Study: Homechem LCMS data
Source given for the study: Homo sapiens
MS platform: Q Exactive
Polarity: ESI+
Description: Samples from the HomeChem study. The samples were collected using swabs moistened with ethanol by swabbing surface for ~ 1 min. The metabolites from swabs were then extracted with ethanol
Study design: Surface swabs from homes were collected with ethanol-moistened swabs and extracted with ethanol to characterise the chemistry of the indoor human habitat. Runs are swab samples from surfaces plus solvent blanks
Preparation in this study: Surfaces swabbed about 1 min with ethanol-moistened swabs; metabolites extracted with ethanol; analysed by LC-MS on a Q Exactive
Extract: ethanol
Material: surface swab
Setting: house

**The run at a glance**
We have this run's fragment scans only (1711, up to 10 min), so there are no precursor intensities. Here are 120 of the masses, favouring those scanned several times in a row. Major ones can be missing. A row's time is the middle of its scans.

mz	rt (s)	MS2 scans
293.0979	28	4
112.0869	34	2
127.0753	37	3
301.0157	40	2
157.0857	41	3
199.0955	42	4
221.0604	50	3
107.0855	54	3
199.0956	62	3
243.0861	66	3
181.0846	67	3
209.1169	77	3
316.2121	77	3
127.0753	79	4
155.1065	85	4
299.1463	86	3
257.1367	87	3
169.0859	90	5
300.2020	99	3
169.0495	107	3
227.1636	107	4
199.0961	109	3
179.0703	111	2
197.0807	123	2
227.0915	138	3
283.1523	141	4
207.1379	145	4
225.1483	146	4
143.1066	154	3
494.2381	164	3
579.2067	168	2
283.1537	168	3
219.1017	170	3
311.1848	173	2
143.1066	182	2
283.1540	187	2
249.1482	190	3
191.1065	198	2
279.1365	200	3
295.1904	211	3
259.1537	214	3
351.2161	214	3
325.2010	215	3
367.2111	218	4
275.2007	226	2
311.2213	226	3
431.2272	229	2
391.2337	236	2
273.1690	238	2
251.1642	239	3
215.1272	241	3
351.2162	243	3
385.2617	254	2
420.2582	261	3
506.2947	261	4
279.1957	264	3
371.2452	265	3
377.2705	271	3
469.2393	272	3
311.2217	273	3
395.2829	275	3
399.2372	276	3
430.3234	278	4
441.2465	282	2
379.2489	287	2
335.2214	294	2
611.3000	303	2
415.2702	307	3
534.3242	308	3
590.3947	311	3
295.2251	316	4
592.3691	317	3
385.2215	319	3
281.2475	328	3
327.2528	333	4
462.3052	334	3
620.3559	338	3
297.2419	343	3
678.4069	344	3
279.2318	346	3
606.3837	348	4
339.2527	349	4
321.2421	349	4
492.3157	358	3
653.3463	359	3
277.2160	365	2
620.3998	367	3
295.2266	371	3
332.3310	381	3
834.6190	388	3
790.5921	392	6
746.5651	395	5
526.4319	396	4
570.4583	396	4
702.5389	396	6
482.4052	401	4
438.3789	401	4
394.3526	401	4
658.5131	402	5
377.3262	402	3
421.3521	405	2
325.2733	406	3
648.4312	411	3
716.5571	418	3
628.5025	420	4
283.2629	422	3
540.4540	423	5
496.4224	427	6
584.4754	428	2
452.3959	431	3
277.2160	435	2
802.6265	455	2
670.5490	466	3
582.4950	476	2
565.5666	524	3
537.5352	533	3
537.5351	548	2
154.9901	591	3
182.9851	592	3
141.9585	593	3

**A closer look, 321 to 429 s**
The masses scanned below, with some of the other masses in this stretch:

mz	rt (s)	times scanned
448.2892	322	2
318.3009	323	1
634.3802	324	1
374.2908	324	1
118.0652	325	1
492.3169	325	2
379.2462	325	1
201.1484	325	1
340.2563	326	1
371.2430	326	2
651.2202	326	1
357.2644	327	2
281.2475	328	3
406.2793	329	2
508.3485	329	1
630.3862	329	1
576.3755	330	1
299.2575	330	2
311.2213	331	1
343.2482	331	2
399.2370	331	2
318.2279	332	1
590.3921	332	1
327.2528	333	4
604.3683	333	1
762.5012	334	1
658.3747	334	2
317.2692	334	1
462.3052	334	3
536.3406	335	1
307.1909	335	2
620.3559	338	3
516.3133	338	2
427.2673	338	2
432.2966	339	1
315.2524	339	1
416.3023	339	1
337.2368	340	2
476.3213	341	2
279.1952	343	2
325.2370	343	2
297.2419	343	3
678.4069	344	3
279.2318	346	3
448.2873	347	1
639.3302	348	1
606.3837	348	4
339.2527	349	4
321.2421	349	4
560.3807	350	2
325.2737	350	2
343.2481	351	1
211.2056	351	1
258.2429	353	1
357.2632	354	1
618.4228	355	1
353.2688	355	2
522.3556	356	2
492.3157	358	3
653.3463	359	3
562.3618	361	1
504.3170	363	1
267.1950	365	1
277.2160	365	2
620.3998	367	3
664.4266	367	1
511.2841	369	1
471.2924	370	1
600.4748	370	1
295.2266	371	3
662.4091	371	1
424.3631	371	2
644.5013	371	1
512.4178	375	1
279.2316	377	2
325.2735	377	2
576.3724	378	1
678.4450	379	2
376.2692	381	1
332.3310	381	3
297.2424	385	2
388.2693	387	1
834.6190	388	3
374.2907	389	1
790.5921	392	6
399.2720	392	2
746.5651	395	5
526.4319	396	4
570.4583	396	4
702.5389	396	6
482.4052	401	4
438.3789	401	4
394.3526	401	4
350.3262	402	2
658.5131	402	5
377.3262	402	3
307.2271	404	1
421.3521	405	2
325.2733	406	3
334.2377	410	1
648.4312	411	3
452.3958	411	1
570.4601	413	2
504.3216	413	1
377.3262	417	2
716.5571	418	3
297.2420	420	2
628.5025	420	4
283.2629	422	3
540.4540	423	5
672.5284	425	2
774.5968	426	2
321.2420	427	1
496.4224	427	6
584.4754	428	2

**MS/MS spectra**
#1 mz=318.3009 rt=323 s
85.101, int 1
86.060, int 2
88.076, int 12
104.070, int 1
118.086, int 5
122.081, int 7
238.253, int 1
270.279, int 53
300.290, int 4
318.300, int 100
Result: Ion formula C18H40NO3+; adduct and structure open.
Fragment ions:
- 318.300: C18H40NO3+ precursor
- 300.290: C18H38NO2+ (H2O lost)
- 270.279: C17H36NO+ (CH4O2 lost)
- 122.081: C4H12NO3+ (C14H28 lost)
- 118.086: C5H12NO2+
- 88.076: C4H10NO+
Chance of each structure for C18H39NO3 [M+H]+:
- N,N-bis(2-hydroxyethyl)tetradecan-1-amine oxide, CCCCCCCCCCCCCC[N+]([O-])(CCO)CCO: 0.27
- something else: 0.73

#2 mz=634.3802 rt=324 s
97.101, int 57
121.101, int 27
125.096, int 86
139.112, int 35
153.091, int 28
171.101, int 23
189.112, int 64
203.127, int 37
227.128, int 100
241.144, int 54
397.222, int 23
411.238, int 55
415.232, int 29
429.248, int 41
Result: Tentative composition C31H56NO12+.
Fragment ions:
- 429.248: C22H37O8+
- 415.232: C21H35O8+
- 411.238: C22H35O7+
- 397.222: C21H33O7+
- 241.144: C13H21O4+
- 227.128: C12H19O4+
- 203.127: C10H19O4+
- 189.112: C9H17O4+
- 171.101: C9H15O3+
- 153.091: C9H13O2+
- 139.112: C9H15O+
- 97.101: C7H13+

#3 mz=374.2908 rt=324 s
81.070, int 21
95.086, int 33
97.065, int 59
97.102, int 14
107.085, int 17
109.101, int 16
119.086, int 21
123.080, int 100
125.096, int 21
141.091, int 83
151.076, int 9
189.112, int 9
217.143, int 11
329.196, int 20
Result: Tentative composition C20H40NO5+. A better scan would help confirm this.
Fragment ions:
- 217.143: C11H21O4+ (C9H19NO lost)
- 189.112: C9H17O4+ (C11H23NO lost)
- 151.076: C9H11O2+
- 141.091: C8H13O2+
- 119.086: C9H11+
- 109.101: C8H13+
- 107.085: C8H11+
- 97.102: C7H13+
- 97.065: C6H9O+
- 95.086: C7H11+
- 81.070: C6H9+

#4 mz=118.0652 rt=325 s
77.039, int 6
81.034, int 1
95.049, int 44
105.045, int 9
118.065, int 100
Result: Tentative composition C8H8N+.

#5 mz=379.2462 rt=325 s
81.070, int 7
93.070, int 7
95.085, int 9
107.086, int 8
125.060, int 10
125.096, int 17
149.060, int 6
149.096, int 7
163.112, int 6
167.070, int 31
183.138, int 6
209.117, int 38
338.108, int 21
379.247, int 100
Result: Tentative composition C22H35O5+. A better scan would help confirm this.
Fragment ions:
- 379.247: C22H35O5+ precursor
- 209.117: C12H17O3+ (C10H18O2 lost)
- 183.138: C11H19O2+ (C11H16O3 lost)
- 167.070: C9H11O3+
- 163.112: C11H15O+
- 149.096: C10H13O+
- 149.060: C9H9O2+
- 125.060: C7H9O2+
- 107.086: C8H11+
- 95.085: C7H11+
- 93.070: C7H9+
- 81.070: C6H9+

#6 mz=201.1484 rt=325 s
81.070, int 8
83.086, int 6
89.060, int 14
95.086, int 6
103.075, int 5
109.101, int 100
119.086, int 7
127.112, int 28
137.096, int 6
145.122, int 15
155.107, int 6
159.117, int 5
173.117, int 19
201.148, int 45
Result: C11H21O3+; most likely C11H20O3 as [M+H]+. No structure assigned.
Fragment ions:
- 201.148: C11H21O3+ precursor
- 173.117: C9H17O3+ (C2H4 lost)
- 155.107: C9H15O2+ (C2H6O lost)
- 145.122: C8H17O2+ (C3H4O lost)
- 137.096: C9H13O+
- 127.112: C8H15O+ (C3H6O2 lost)
- 119.086: C9H11+
- 109.101: C8H13+ (C3H8O3 lost)
- 103.075: C5H11O2+ (C6H10O lost)
- 95.086: C7H11+ (C4H10O3 lost)
- 83.086: C6H11+ (C5H10O3 lost)
- 81.070: C6H9+ (C5H12O3 lost)

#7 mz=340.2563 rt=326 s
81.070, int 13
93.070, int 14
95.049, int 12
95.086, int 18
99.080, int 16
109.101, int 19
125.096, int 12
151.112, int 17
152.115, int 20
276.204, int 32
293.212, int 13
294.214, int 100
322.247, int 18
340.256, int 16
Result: Ion formula C20H35O4+; adduct and structure open. What was isolated is the M+1 isotope of that ion.

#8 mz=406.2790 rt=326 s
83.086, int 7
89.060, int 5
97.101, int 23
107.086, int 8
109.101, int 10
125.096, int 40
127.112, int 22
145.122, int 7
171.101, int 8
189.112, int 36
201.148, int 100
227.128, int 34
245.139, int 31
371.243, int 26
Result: Tentative composition C20H40NO7+.
Fragment ions:
- 371.243: C20H35O6+ (H2O + NH3 lost)
- 245.139: C12H21O5+ (C8H19NO2 lost)
- 201.148: C11H21O3+
- 189.112: C9H17O4+
- 171.101: C9H15O3+
- 145.122: C8H17O2+
- 127.112: C8H15O+
- 109.101: C8H13+
- 107.086: C8H11+
- 97.101: C7H13+
- 89.060: C4H9O2+
- 83.086: C6H11+

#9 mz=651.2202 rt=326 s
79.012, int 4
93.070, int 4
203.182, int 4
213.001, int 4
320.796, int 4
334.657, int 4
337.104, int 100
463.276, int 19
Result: Tentative composition C36H36NaO10+.
Fragment ions:
- 337.104: C18H18NaO5+
- 213.001: C6H6NaO7+
- 93.070: C7H9+

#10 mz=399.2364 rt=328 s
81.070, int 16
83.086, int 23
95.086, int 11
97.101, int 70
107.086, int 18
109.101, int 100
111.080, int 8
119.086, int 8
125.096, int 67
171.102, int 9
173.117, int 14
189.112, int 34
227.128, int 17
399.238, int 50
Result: C21H35O7+; most likely C21H34O7 as [M+H]+. No structure assigned.
Fragment ions:
- 399.238: C21H35O7+ precursor
- 227.128: C12H19O4+ (C9H16O3 lost)
- 189.112: C9H17O4+
- 173.117: C9H17O3+
- 171.102: C9H15O3+
- 119.086: C9H11+
- 111.080: C7H11O+
- 109.101: C8H13+
- 107.086: C8H11+
- 97.101: C7H13+
- 95.086: C7H11+
- 83.086: C6H11+
- 81.070: C6H9+

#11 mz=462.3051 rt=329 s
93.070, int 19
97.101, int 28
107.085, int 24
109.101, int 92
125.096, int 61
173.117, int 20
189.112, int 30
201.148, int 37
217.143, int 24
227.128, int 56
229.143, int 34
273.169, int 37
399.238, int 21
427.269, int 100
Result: C23H44NO8+; most likely C23H40O8 as [M+NH4]+. No structure assigned.
Fragment ions:
- 427.269: C23H39O7+ (H2O + NH3 lost)
- 399.238: C21H35O7+
- 273.169: C14H25O5+ (C9H19NO3 lost)
- 229.143: C12H21O4+
- 227.128: C12H19O4+
- 217.143: C11H21O4+
- 201.148: C11H21O3+
- 189.112: C9H17O4+
- 173.117: C9H17O3+
- 109.101: C8H13+
- 107.085: C8H11+
- 97.101: C7H13+
- 93.070: C7H9+

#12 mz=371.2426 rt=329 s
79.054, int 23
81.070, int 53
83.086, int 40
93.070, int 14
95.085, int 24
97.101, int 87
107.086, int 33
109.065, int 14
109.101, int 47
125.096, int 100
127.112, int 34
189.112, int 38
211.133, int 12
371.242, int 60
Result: C20H35O6+; most likely C20H34O6 as [M+H]+. No structure assigned.
Fragment ions:
- 371.242: C20H35O6+ precursor
- 211.133: C12H19O3+ (C8H16O3 lost)
- 189.112: C9H17O4+ (C11H18O2 lost)
- 127.112: C8H15O+
- 109.101: C8H13+
- 109.065: C7H9O+
- 107.086: C8H11+
- 97.101: C7H13+
- 95.085: C7H11+
- 93.070: C7H9+
- 83.086: C6H11+
- 81.070: C6H9+
- 79.054: C6H7+

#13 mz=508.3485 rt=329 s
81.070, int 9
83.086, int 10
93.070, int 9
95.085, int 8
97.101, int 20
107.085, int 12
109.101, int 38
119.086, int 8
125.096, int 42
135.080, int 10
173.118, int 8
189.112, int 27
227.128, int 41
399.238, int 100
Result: Tentative composition C25H50NO9+.
Fragment ions:
- 227.128: C12H19O4+
- 189.112: C9H17O4+
- 173.118: C9H17O3+
- 119.086: C9H11+
- 109.101: C8H13+
- 107.085: C8H11+
- 97.101: C7H13+
- 95.085: C7H11+
- 93.070: C7H9+
- 83.086: C6H11+
- 81.070: C6H9+

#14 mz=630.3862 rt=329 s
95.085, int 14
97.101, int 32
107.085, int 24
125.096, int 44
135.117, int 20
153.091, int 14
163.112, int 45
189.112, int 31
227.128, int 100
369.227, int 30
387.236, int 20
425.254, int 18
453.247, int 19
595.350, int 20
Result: C32H56NO11+; most likely C32H52O11 as [M+NH4]+. No structure assigned.
Fragment ions:
- 595.350: C32H51O10+ (H2O + NH3 lost)
- 453.247: C24H37O8+ (C8H19NO3 lost)
- 425.254: C23H37O7+
- 387.236: C20H35O7+
- 369.227: C20H33O6+
- 227.128: C12H19O4+
- 189.112: C9H17O4+
- 163.112: C11H15O+
- 153.091: C9H13O2+
- 135.117: C10H15+
- 107.085: C8H11+
- 97.101: C7H13+
- 95.085: C7H11+

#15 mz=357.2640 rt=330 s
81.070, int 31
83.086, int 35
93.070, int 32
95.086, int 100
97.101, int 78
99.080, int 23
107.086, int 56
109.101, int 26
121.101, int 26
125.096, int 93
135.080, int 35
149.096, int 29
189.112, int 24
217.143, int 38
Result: C20H37O5+; most likely C20H36O5 as [M+H]+. No structure assigned.
Fragment ions:
- 217.143: C11H21O4+ (C9H16O lost)
- 189.112: C9H17O4+ (C11H20O lost)
- 149.096: C10H13O+
- 109.101: C8H13+
- 107.086: C8H11+
- 99.080: C6H11O+
- 97.101: C7H13+
- 95.086: C7H11+
- 93.070: C7H9+
- 83.086: C6H11+
- 81.070: C6H9+

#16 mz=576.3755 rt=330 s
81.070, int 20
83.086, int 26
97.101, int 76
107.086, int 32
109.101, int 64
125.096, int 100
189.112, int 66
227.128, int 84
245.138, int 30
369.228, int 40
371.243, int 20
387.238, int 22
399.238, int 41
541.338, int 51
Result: Tentative composition C29H54NO10+.
Fragment ions:
- 541.338: C29H49O9+ (H2O + NH3 lost)
- 399.238: C21H35O7+ (C8H19NO3 lost)
- 387.238: C20H35O7+ (C9H19NO3 lost)
- 371.243: C20H35O6+
- 369.228: C20H33O6+
- 245.138: C12H21O5+
- 227.128: C12H19O4+
- 189.112: C9H17O4+
- 109.101: C8H13+
- 107.086: C8H11+
- 97.101: C7H13+
- 83.086: C6H11+
- 81.070: C6H9+

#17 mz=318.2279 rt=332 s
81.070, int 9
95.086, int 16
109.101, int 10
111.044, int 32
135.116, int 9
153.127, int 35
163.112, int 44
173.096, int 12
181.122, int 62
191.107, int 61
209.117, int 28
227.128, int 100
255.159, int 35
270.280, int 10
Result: C16H32NO5+; most likely C16H28O5 as [M+NH4]+. No structure assigned. Some main peaks are unassigned, so the spectrum may be mixed.

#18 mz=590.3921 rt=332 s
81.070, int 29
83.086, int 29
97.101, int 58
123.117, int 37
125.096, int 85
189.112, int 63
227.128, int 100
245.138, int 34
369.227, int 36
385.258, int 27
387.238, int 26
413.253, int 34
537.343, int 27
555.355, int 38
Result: Losses from the precursor: H2O + NH3 to 555.355. Low-mass fragments fit 123.117 C9H15+, 97.101 C7H13+, 83.086 C6H11+, 81.070 C6H9+. Candidate ion formulas, none certain: C30H56NO10+, score 0.18. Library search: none.

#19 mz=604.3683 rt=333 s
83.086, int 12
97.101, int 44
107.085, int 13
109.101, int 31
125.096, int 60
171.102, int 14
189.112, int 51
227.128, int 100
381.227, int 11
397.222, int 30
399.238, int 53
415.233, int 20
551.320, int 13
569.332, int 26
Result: Tentative composition C30H54NO11+.
Fragment ions:
- 569.332: C30H49O10+ (H2O + NH3 lost)
- 551.320: C30H47O9+ (2 H2O + NH3 lost)
- 415.233: C21H35O8+ (C9H19NO3 lost)
- 399.238: C21H35O7+
- 397.222: C21H33O7+
- 381.227: C21H33O6+
- 227.128: C12H19O4+
- 189.112: C9H17O4+
- 171.102: C9H15O3+
- 109.101: C8H13+
- 107.085: C8H11+
- 97.101: C7H13+
- 83.086: C6H11+

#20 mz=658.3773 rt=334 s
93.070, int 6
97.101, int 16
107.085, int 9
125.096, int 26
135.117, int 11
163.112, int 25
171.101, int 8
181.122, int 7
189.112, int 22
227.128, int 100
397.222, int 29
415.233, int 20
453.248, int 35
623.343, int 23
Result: Tentative composition C33H56NO12+. A better scan would help confirm this.
Fragment ions:
- 623.343: C33H51O11+ (H2O + NH3 lost)
- 453.248: C24H37O8+
- 415.233: C21H35O8+
- 397.222: C21H33O7+
- 227.128: C12H19O4+
- 189.112: C9H17O4+
- 181.122: C11H17O2+
- 171.101: C9H15O3+
- 163.112: C11H15O+
- 135.117: C10H15+
- 107.085: C8H11+
- 97.101: C7H13+
- 93.070: C7H9+

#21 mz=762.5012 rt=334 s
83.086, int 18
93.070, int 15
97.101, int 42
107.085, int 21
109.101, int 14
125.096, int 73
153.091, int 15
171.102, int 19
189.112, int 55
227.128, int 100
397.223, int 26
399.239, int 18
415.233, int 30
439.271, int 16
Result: C39H72NO13+; most likely C39H68O13 as [M+NH4]+. No structure assigned.
Fragment ions:
- 439.271: C24H39O7+
- 415.233: C21H35O8+
- 399.239: C21H35O7+
- 397.223: C21H33O7+
- 227.128: C12H19O4+
- 189.112: C9H17O4+
- 171.102: C9H15O3+
- 153.091: C9H13O2+
- 109.101: C8H13+
- 107.085: C8H11+
- 97.101: C7H13+
- 93.070: C7H9+
- 83.086: C6H11+

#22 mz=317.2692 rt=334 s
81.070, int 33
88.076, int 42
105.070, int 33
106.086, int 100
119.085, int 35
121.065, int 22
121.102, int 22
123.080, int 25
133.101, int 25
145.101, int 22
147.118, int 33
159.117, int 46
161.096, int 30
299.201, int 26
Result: Tentative composition C18H37O4+. A better scan would help confirm this.
Fragment ions:
- 159.117: C12H15+
- 147.118: C11H15+
- 145.101: C11H13+
- 133.101: C10H13+
- 121.065: C8H9O+
- 119.085: C9H11+
- 105.070: C8H9+
- 81.070: C6H9+

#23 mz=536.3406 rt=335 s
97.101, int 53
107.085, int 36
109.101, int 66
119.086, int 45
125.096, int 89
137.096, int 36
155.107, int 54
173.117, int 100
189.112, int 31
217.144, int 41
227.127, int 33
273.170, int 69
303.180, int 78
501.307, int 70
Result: Low-mass fragments fit 173.117 C9H17O3+, 155.107 C9H15O2+, 137.096 C9H13O+, 119.086 C9H11+, 109.101 C8H13+, 107.085 C8H11+, 97.101 C7H13+. Candidate ion formulas, none certain: C26H50NO10+, score 0.23. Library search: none.

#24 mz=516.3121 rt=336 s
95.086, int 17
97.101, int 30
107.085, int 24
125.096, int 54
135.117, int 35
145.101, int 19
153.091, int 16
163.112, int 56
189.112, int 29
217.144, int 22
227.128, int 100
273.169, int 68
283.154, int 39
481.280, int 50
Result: Low-mass fragments fit 163.112 C11H15O+, 153.091 C9H13O2+, 145.101 C11H13+, 135.117 C10H15+, 107.085 C8H11+, 97.101 C7H13+, 95.086 C7H11+. No confident formula. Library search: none.

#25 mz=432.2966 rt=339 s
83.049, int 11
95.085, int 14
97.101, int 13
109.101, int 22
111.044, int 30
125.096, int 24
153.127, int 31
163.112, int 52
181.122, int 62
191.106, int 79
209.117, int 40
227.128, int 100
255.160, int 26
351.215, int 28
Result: C22H42NO7+; most likely C22H38O7 as [M+NH4]+. No structure assigned.
Fragment ions:
- 255.160: C14H23O4+ (C8H19NO3 lost)
- 227.128: C12H19O4+
- 209.117: C12H17O3+
- 191.106: C12H15O2+
- 181.122: C11H17O2+
- 163.112: C11H15O+
- 153.127: C10H17O+
- 111.044: C6H7O2+
- 109.101: C8H13+
- 97.101: C7H13+
- 95.085: C7H11+
- 83.049: C5H7O+

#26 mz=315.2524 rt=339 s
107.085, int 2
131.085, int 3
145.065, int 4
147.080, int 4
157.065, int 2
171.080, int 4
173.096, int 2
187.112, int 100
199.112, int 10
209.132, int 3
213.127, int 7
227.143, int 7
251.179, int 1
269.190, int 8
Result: Tentative composition C18H35O4+. Another ion of the same compound would help confirm this. Some main peaks are unassigned, so the spectrum may be mixed.

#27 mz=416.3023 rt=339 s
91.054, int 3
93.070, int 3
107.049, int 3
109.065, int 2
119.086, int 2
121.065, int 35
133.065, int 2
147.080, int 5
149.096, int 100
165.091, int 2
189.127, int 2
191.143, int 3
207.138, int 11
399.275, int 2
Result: Tentative composition C22H42NO6+.
Fragment ions:
- 207.138: C13H19O2+
- 149.096: C10H13O+
- 147.080: C10H11O+
- 121.065: C8H9O+

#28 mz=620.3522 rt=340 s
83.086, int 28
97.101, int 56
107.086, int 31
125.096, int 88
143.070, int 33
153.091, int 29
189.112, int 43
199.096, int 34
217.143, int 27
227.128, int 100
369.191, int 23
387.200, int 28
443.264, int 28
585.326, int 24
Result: Low-mass fragments fit 143.070 C7H11O3+, 107.086 C8H11+, 97.101 C7H13+, 83.086 C6H11+. No confident formula. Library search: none.

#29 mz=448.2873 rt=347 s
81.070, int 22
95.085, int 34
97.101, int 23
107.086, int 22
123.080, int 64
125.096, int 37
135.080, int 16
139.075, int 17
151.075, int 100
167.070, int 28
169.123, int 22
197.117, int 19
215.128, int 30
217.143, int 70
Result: Low-mass fragments fit 169.123 C10H17O2+, 107.086 C8H11+, 97.101 C7H13+, 95.085 C7H11+, 81.070 C6H9+. No confident formula. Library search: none.

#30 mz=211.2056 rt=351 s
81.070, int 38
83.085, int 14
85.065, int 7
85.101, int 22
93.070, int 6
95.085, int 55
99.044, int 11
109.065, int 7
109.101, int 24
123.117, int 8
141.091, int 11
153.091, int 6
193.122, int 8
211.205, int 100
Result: Ion formula C14H27O+; adduct and structure open.
Fragment ions:
- 211.205: C14H27O+ precursor
- 123.117: C9H15+ (C5H12O lost)
- 109.101: C8H13+ (C6H14O lost)
- 95.085: C7H11+ (C7H16O lost)
- 93.070: C7H9+
- 85.101: C6H13+ (C8H14O lost)
- 85.065: C5H9O+ (C9H18 lost)
- 83.085: C6H11+ (C8H16O lost)
- 81.070: C6H9+ (C8H18O lost)

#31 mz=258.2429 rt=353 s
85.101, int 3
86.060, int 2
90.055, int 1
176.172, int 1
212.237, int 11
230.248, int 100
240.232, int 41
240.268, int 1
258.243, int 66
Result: C15H32NO2+; most likely C15H31NO2 as [M+H]+. No structure assigned.
Fragment ions:
- 258.243: C15H32NO2+ precursor
- 240.232: C15H30NO+ (H2O lost)
- 230.248: C14H32NO+ (CO lost)
- 212.237: C14H30N+ (CH2O2 lost)

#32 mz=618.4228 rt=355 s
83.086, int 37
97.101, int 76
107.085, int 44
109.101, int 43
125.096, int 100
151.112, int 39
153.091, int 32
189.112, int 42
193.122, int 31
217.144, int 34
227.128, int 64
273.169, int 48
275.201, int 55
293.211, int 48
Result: Low-mass fragments fit 151.112 C10H15O+, 109.101 C8H13+, 107.085 C8H11+, 97.101 C7H13+, 83.086 C6H11+. Candidate ion formulas, none certain: C32H60NO10+, score 0.25. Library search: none.

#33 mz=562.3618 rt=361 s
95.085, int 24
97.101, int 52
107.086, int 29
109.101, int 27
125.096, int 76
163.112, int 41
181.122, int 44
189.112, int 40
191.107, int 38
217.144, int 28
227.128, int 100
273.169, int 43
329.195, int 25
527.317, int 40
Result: C25H56NO10S+; most likely C25H52O10S as [M+NH4]+. No structure assigned. A better scan would help confirm this.
Fragment ions:
- 273.169: C14H25O5+
- 227.128: C12H19O4+
- 217.144: C11H21O4+
- 191.107: C12H15O2+
- 189.112: C9H17O4+
- 181.122: C11H17O2+
- 163.112: C11H15O+
- 109.101: C8H13+
- 107.086: C8H11+
- 97.101: C7H13+
- 95.085: C7H11+
Chance of each structure for C25H52O10S [M+NH4]+:
- CCCCCCCCCCCCCOCCOCCOCCOCCOCCOCCOS(=O)(=O)O: 0.38
- something else: 0.62

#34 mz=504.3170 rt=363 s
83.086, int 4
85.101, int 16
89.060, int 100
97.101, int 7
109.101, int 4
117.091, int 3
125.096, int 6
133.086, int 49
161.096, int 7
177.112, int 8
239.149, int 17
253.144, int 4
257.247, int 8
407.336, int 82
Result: [M+NH4]+ of C22H46O9S; probably C12-alkyl-5-ethoxy-sulfate, CCCCCCCCCCCCOCCOCCOCCOCCOCCOS(=O)(=O)O or a near isomer.
Fragment ions:
- 407.336: C22H47O6+ (H3NO3S lost)
- 257.247: C16H33O2+
- 239.149: C10H23O6+
- 177.112: C8H17O4+
- 161.096: C11H13O+
- 133.086: C6H13O3+
- 97.101: C7H13+
- 89.060: C4H9O2+
- 85.101: C6H13+
- 83.086: C6H11+

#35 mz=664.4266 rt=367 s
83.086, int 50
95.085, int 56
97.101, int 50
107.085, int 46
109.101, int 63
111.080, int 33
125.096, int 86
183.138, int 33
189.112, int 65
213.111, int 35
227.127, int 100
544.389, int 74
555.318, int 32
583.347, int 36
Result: Tentative composition C30H66NO12S+. A better scan would help confirm this.
Fragment ions:
- 227.127: C12H19O4+
- 213.111: C11H17O4+
- 189.112: C9H17O4+
- 183.138: C11H19O2+
- 111.080: C7H11O+
- 109.101: C8H13+
- 107.085: C8H11+
- 97.101: C7H13+
- 95.085: C7H11+
- 83.086: C6H11+
Chance of each structure for C30H62O12S [M+NH4]+:
- CCCCCCCCCCCCCCOCCOCCOCCOCCOCCOCCOCCOCCOS(=O)(=O)O: 0.36
- something else: 0.64

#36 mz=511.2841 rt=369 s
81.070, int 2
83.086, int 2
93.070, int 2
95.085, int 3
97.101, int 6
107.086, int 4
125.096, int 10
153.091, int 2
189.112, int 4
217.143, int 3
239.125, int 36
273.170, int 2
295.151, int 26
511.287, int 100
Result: Low-mass fragments fit 107.086 C8H11+, 97.101 C7H13+, 95.085 C7H11+, 93.070 C7H9+, 83.086 C6H11+, 81.070 C6H9+. No confident formula. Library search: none.

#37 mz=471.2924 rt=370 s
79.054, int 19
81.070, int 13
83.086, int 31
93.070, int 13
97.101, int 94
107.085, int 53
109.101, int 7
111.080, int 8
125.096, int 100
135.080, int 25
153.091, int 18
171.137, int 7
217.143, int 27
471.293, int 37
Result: Low-mass fragments fit 111.080 C7H11O+, 109.101 C8H13+, 107.085 C8H11+, 97.101 C7H13+, 93.070 C7H9+, 83.086 C6H11+, 81.070 C6H9+, 79.054 C6H7+. No confident formula. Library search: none.

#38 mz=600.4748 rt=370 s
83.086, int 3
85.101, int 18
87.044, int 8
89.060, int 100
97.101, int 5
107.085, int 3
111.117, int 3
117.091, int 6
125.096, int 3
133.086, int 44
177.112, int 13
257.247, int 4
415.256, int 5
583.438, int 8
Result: Low-mass fragments fit 133.086 C6H13O3+, 117.091 C6H13O2+, 89.060 C4H9O2+, 87.044 C4H7O2+, 85.101 C6H13+. No confident formula. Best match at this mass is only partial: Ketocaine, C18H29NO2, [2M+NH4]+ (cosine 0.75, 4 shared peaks).

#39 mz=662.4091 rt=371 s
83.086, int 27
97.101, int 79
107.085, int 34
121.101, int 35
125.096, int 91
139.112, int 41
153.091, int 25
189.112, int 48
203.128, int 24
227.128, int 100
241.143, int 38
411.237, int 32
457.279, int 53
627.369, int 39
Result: Tentative composition C33H60NO12+.
Fragment ions:
- 457.279: C24H41O8+
- 411.237: C22H35O7+
- 241.143: C13H21O4+
- 227.128: C12H19O4+
- 203.128: C10H19O4+
- 189.112: C9H17O4+
- 153.091: C9H13O2+
- 139.112: C9H15O+
- 107.085: C8H11+
- 97.101: C7H13+
- 83.086: C6H11+

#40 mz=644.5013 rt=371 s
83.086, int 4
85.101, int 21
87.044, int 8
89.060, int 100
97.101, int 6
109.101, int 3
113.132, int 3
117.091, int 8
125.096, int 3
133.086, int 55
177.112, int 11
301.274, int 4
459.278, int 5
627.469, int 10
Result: Low-mass fragments fit 133.086 C6H13O3+, 117.091 C6H13O2+, 97.101 C7H13+, 89.060 C4H9O2+, 87.044 C4H7O2+, 85.101 C6H13+. No confident formula. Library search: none.

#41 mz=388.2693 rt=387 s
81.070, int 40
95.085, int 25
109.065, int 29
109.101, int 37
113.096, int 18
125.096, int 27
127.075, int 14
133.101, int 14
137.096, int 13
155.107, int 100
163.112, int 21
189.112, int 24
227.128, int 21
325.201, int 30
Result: C20H38NO6+; most likely C20H34O6 as [M+NH4]+. No structure assigned.
Fragment ions:
- 325.201: C18H29O5+
- 227.128: C12H19O4+ (C8H19NO2 lost)
- 189.112: C9H17O4+ (C11H21NO2 lost)
- 163.112: C11H15O+
- 155.107: C9H15O2+
- 137.096: C9H13O+
- 133.101: C10H13+
- 127.075: C7H11O2+
- 113.096: C7H13O+
- 109.101: C8H13+
- 109.065: C7H9O+
- 95.085: C7H11+
- 81.070: C6H9+

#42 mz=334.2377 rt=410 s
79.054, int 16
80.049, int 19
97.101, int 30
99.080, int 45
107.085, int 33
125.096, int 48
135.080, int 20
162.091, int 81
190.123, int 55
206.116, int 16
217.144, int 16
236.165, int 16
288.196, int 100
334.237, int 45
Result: C20H32NO3+; most likely C20H31NO3 as [M+H]+. No structure assigned.
Fragment ions:
- 334.237: C20H32NO3+ precursor
- 288.196: C18H26NO2+ (C2H6O lost)
- 190.123: C12H16NO+ (C8H16O2 lost)
- 162.091: C10H12NO+ (C10H20O2 lost)
- 107.085: C8H11+
- 99.080: C6H11O+
- 97.101: C7H13+
- 80.049: C5H6N+
- 79.054: C6H7+

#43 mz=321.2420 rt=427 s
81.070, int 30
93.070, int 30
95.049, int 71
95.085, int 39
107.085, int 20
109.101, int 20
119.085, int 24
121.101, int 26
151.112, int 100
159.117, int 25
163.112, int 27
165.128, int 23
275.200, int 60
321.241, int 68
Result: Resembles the [M+H]+ spectrum of FA 18:3 ethyl ester (m/z 307.2632); the precursor differs by +O -H2. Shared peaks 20, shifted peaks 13. Ion C20H33O3+, neutral C20H32O3. Treat the relationship as a lead only.
Fragment ions:
- 321.241: C20H33O3+ precursor
- 275.200: C18H27O2+ (C2H6O lost)
- 165.128: C11H17O+ (C9H16O2 lost)
- 163.112: C11H15O+ (C9H18O2 lost)
- 159.117: C12H15+ (C8H18O3 lost)
- 151.112: C10H15O+ (C10H18O2 lost)
- 119.085: C9H11+
- 109.101: C8H13+
- 107.085: C8H11+
- 95.085: C7H11+
- 95.049: C6H7O+
- 93.070: C7H9+
- 81.070: C6H9+

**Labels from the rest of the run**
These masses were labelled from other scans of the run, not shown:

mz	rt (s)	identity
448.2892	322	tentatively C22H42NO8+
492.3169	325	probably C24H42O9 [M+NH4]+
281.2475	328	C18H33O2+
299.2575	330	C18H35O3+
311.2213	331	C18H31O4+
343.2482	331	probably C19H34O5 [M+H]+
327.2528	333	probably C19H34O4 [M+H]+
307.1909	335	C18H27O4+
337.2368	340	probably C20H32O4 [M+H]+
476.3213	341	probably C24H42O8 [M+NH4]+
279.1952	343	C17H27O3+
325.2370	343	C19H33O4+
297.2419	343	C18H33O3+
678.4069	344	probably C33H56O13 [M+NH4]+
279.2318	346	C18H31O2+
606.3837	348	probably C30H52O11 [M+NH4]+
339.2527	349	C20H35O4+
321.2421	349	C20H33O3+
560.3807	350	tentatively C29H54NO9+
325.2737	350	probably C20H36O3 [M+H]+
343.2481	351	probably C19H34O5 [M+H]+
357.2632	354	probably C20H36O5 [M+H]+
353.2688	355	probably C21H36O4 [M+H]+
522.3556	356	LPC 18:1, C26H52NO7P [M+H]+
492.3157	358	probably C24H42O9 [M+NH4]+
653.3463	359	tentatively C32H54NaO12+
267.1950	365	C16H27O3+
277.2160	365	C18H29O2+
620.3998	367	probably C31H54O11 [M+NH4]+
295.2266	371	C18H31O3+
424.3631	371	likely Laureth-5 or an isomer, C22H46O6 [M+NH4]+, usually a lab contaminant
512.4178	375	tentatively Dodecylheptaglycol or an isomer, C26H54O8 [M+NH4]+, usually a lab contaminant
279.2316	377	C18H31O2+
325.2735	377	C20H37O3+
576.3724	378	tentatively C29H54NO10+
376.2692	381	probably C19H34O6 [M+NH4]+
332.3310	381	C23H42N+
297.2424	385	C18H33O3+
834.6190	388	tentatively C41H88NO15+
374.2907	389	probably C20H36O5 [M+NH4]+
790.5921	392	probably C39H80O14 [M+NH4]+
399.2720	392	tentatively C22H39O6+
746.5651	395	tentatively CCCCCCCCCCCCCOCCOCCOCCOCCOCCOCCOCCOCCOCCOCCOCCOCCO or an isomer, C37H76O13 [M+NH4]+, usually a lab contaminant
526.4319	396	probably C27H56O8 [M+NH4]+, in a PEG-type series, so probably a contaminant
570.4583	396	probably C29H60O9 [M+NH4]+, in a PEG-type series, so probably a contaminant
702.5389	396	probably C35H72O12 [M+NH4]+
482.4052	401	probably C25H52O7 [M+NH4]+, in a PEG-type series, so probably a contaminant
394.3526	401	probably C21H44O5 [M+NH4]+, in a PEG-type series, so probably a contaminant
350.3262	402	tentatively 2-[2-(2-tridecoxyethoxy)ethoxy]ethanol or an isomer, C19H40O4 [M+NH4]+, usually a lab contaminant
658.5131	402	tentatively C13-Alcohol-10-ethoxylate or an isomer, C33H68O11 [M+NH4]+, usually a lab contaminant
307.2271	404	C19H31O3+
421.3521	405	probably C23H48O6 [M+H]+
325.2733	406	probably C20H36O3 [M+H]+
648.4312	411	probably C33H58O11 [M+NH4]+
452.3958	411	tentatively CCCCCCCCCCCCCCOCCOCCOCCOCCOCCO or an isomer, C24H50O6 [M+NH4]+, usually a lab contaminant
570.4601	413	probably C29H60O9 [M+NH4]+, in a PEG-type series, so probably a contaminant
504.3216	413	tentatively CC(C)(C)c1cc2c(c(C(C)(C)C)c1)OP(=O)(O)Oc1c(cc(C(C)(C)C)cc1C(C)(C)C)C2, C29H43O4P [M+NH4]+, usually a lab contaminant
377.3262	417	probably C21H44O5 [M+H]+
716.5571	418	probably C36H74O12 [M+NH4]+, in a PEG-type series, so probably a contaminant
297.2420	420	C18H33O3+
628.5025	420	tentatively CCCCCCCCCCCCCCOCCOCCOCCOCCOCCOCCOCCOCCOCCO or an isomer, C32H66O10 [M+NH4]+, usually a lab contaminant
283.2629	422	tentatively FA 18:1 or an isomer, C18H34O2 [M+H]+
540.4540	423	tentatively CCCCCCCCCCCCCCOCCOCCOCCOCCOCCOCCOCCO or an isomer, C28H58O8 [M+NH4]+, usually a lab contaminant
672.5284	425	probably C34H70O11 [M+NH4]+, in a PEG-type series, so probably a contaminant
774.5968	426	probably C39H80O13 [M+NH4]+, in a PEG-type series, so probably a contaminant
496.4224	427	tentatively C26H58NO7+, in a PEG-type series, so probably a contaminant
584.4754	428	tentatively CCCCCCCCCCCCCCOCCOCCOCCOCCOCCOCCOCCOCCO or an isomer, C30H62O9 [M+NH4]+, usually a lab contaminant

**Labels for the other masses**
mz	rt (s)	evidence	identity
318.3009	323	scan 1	C18H40NO3+
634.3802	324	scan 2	tentatively C31H56NO12+
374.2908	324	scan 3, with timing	probably [M+NH4]+ of the molecule that gives 357.2644 (C20H36O5)
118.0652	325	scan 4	tentatively C8H8N+
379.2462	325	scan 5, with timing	tentatively C22H35O5+, though it may just be [M+Na]+ of the molecule that gives 357.2644 (C20H36O5)
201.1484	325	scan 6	probably C11H20O3 [M+H]+
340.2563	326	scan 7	perhaps an isotope peak of C20H35O4+
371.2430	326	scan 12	probably C20H34O6 [M+H]+
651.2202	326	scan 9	tentatively C36H36NaO10+
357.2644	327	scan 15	probably C20H36O5 [M+H]+
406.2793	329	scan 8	tentatively C20H40NO7+
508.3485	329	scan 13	tentatively C25H50NO9+
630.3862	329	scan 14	probably C32H52O11 [M+NH4]+
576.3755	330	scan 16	tentatively C29H54NO10+
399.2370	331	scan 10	probably C21H34O7 [M+H]+
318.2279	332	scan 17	probably C16H28O5 [M+NH4]+ (the spectrum may be mixed)
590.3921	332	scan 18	no label
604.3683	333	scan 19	tentatively C30H54NO11+
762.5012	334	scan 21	probably C39H68O13 [M+NH4]+
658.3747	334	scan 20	tentatively C33H56NO12+
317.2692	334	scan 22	tentatively C18H37O4+
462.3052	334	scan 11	probably C23H40O8 [M+NH4]+
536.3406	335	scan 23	no label
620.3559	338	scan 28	no label
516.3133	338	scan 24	no label
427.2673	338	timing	probably [M+H-H2O]+ of the molecule that gives 462.3052 (C23H40O8)
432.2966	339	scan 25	probably C22H38O7 [M+NH4]+
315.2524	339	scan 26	tentatively C18H35O4+ (the spectrum may be mixed)
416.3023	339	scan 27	tentatively C22H42NO6+
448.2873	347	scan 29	no label
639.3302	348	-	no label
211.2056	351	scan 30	C14H27O+
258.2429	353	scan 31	probably C15H31NO2 [M+H]+
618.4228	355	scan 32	no label
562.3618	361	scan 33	probably C25H52O10S [M+NH4]+
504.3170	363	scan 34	likely C12-alkyl-5-ethoxy-sulfate or an isomer, C22H46O9S [M+NH4]+, usually a lab contaminant
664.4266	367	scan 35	tentatively C30H66NO12S+
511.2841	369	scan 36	no label
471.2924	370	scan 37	no label
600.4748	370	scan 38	no label
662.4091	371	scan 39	tentatively C33H60NO12+
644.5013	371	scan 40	no label
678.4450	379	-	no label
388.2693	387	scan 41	probably C20H34O6 [M+NH4]+
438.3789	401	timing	probably [M+NH4]+ of the molecule that gives 421.3521 (C23H48O6)
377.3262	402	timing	probably [M+H]+ of the molecule that gives 394.3526 (C21H44O5), in a PEG-type series, so probably a contaminant
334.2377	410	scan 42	probably C20H31NO3 [M+H]+
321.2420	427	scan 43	probably C20H32O3 [M+H]+

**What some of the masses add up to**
- At 327 s, 2 masses probably come from one molecule, C20H36O5: 357.2644 [M+H]+ and 374.2908 [M+NH4]+.
- At 334 s, 2 masses probably come from one molecule, C23H40O8: 462.3052 [M+NH4]+ and 427.2673 [M+H-H2O]+.
- At 401 s, 2 masses probably come from one molecule, C21H44O5, in a PEG-type series, so probably a contaminant: 394.3526 [M+NH4]+ and 377.3262 [M+H]+.
- At 405 s, 2 masses probably come from one molecule, C23H48O6: 421.3521 [M+H]+ and 438.3789 [M+NH4]+.